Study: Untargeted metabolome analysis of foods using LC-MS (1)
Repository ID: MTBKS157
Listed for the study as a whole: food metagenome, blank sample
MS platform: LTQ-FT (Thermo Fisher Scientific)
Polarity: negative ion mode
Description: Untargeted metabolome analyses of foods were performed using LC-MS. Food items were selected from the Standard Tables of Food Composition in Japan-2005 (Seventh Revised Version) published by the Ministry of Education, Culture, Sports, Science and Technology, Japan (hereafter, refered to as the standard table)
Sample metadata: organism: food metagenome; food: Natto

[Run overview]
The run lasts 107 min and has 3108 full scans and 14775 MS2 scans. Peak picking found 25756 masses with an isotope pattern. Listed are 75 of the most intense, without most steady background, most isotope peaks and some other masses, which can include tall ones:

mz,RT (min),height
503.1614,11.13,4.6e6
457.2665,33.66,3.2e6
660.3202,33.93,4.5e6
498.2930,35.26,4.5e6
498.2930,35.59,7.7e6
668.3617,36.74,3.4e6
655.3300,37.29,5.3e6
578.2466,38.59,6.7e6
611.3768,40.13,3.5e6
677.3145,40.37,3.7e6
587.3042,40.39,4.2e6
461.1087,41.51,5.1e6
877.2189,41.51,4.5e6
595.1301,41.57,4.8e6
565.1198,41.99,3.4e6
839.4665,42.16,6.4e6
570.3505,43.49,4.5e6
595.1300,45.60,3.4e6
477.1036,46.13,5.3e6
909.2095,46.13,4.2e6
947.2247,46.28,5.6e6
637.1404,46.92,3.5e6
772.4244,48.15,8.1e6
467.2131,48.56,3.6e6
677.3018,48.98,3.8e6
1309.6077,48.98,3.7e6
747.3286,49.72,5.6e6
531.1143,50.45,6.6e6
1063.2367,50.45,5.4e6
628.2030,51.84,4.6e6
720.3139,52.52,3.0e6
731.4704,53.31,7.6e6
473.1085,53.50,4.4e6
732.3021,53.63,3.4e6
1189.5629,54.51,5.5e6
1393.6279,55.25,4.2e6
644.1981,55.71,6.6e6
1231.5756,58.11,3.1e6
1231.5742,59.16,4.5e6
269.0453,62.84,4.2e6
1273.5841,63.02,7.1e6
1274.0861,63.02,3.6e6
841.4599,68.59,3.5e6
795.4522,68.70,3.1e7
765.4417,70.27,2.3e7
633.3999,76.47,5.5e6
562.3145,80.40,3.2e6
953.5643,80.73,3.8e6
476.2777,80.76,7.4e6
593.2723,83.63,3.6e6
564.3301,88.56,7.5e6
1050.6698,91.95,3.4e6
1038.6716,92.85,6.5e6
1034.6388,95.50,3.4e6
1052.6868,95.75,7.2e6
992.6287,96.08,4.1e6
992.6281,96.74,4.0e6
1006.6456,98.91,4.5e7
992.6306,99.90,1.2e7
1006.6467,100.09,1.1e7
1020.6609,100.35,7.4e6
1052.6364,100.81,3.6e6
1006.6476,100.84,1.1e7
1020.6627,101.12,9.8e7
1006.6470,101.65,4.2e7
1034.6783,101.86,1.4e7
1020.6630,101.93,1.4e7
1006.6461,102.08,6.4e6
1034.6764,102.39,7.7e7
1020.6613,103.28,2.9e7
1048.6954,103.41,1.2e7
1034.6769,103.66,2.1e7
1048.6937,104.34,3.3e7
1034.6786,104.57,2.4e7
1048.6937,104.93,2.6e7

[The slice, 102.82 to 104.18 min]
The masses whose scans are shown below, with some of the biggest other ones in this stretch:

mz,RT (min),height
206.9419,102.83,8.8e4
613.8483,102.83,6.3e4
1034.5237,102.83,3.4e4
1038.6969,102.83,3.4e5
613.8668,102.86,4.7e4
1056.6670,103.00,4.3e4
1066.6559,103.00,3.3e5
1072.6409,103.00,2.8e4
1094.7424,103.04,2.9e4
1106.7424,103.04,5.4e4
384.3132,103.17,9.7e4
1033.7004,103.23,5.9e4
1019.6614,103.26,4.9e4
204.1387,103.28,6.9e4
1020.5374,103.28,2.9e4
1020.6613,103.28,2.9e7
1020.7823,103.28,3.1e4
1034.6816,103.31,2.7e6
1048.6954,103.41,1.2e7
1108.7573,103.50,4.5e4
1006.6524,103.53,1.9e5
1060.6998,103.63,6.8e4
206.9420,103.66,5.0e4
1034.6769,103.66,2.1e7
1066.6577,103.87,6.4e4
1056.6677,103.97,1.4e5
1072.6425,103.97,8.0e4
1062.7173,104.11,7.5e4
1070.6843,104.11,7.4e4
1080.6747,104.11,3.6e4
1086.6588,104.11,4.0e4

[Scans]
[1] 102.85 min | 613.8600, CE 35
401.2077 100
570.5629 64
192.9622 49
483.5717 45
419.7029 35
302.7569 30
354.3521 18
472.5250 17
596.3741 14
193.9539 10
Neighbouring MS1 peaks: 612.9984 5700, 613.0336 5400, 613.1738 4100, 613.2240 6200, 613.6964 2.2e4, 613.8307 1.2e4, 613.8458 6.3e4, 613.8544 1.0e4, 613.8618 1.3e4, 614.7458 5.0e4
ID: Likely inorganic or metal-containing ion. The spectrum may be mixed.

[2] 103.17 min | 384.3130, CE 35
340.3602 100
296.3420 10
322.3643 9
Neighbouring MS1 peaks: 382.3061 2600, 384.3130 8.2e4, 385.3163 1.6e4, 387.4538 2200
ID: Best ion formula, uncertain: C22H42NO4-. A better scan would help confirm this. Much of the strong signal is not assigned to this ion.

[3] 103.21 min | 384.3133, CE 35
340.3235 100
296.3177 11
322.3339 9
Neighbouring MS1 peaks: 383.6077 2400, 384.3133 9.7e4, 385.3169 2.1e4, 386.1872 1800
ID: Best ion formula, uncertain: C22H42NO4-.
Peak formulas, by exact mass:
340.3235 C21H42NO2- (CO2 lost)
Ranked candidates for C22H43NO4 [M-H]-:
2-(octadecylamino)butanedioic acid, CCCCCCCCCCCCCCCCCCNC(CC(=O)O)C(=O)O (0.18)
2-(heptadecan-2-ylamino)pentanedioic acid, CCCCCCCCCCCCCCCC(C)NC(CCC(=O)O)C(=O)O (0.08)
none of these (0.74)

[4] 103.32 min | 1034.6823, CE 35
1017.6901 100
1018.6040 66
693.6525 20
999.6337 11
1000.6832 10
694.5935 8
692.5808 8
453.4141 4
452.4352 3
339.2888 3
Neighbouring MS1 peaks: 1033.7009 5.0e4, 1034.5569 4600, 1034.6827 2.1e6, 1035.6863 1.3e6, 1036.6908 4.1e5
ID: Best ion formula, uncertain: C53H92N7O13-. Much of the strong signal is not assigned to this ion.

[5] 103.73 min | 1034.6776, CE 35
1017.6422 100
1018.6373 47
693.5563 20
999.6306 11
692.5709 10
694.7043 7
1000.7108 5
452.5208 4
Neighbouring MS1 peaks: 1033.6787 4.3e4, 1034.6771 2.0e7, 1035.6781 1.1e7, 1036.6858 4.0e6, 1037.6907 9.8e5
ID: Best ion formula, uncertain: C53H92N7O13-.
Peak formulas, by exact mass:
999.6306 C53H87N6O12- (H2O + NH3 lost)
1017.6422 C53H89N6O13- (NH3 lost)
1018.6373 C52H88N7O13- (CH4 lost)

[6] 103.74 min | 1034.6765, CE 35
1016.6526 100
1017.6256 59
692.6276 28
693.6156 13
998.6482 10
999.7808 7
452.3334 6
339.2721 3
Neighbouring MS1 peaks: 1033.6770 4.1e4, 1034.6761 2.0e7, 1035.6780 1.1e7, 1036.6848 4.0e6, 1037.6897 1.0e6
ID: Best ion formula, uncertain: C53H92N7O13-.

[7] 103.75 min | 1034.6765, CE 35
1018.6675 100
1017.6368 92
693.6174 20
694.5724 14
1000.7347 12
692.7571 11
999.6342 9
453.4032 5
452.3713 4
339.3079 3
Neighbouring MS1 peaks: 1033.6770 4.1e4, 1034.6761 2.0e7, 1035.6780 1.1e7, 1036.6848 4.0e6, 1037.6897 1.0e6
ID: Best ion formula, uncertain: C53H92N7O13-.

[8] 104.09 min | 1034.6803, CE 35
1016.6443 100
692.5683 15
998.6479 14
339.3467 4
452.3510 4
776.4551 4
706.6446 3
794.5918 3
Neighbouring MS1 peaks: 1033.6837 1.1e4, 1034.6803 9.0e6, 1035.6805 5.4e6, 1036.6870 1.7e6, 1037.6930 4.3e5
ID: [M-H]- of C53H93N7O13; a weak lead is Surfactin C, CC(C)CCCCCCCCCC1CC(O)=NC(CCC(=O)O)C(O)=NC(CC(C)C)C(O)=NC(CC(C)C)C(O)=NC(C(C)C)C(O)=NC(CC(=O)O)C(O)=NC(CC(C)C)C(O)=NC(CC(C)C)C(=O)O1 or something close to it. A better scan would help confirm this.
Peak formulas, by exact mass:
339.3467 C20H43N4-
998.6479 C53H88N7O11- (2 H2O lost)

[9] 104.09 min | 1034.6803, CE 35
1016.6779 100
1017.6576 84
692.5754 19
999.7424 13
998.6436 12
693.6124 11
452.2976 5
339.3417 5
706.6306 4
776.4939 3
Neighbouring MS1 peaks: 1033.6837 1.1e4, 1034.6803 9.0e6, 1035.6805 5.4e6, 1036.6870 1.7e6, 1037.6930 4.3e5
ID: Best ion formula, uncertain: C53H92N7O13-.

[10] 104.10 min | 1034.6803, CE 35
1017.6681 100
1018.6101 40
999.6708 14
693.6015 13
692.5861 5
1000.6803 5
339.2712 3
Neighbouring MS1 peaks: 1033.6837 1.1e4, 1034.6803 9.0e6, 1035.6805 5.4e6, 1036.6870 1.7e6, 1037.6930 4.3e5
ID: [M-H]- of C53H93N7O13; a weak lead is Surfactin C, CC(C)CCCCCCCCCC1CC(O)=NC(CCC(=O)O)C(O)=NC(CC(C)C)C(O)=NC(CC(C)C)C(O)=NC(C(C)C)C(O)=NC(CC(=O)O)C(O)=NC(CC(C)C)C(O)=NC(CC(C)C)C(=O)O1 or something close to it. A better scan would help confirm this.

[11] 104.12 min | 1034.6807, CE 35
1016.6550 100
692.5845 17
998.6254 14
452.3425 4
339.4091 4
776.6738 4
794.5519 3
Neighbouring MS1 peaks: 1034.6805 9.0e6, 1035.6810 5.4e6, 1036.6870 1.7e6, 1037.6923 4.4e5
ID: Best ion formula, uncertain: C53H92N7O13-.

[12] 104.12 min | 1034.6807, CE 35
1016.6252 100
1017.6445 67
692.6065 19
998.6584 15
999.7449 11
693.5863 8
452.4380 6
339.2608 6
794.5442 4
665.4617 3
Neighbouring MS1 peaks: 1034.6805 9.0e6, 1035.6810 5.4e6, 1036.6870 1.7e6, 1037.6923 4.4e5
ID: Best ion formula, uncertain: C53H92N7O13-. A better scan would help confirm this. Much of the strong signal is not assigned to this ion.

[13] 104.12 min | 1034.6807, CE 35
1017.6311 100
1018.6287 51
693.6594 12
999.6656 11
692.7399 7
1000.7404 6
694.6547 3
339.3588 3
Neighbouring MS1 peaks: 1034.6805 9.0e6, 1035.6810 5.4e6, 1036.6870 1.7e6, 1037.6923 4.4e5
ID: Best ion formula, uncertain: C53H92N7O13-. A better scan would help confirm this.

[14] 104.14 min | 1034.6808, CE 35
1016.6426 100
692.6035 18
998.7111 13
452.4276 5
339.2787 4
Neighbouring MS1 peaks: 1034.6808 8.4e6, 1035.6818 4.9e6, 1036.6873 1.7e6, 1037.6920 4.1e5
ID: [M-H]- of C53H93N7O13; a weak lead is Surfactin C, CC(C)CCCCCCCCCC1CC(O)=NC(CCC(=O)O)C(O)=NC(CC(C)C)C(O)=NC(CC(C)C)C(O)=NC(C(C)C)C(O)=NC(CC(=O)O)C(O)=NC(CC(C)C)C(O)=NC(CC(C)C)C(=O)O1 or something close to it. A better scan would help confirm this.
Peak formulas, by exact mass:
452.4276 C32H54N-

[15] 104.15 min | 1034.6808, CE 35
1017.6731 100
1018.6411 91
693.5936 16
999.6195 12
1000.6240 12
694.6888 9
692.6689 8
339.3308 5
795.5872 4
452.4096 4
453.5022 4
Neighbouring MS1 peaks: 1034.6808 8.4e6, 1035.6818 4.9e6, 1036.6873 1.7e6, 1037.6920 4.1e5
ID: [M-H]- of C53H93N7O13; a weak lead is Surfactin C, CC(C)CCCCCCCCCC1CC(O)=NC(CCC(=O)O)C(O)=NC(CC(C)C)C(O)=NC(CC(C)C)C(O)=NC(C(C)C)C(O)=NC(CC(=O)O)C(O)=NC(CC(C)C)C(O)=NC(CC(C)C)C(=O)O1 or something close to it. A better scan would help confirm this.
Peak formulas, by exact mass:
1000.6240 C52H86N7O12-
1018.6411 C52H88N7O13- (CH4 lost)

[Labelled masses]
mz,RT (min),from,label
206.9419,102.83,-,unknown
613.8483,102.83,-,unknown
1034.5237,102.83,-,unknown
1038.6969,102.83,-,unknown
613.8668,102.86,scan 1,probably an inorganic or metal-containing ion
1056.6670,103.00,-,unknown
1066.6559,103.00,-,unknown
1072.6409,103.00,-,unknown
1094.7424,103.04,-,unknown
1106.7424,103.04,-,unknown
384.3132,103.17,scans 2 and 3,tentatively C22H42NO4- (the spectrum may be mixed)
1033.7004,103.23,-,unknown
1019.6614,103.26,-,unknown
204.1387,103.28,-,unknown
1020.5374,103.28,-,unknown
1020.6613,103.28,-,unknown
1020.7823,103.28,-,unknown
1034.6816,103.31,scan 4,tentatively C53H92N7O13- (the spectrum may be mixed)
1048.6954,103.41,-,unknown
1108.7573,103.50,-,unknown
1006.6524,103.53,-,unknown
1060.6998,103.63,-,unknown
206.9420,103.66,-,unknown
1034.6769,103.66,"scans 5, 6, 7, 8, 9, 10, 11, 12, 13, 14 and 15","tentatively Surfactin C or an isomer, C53H93N7O13 [M-H]-"
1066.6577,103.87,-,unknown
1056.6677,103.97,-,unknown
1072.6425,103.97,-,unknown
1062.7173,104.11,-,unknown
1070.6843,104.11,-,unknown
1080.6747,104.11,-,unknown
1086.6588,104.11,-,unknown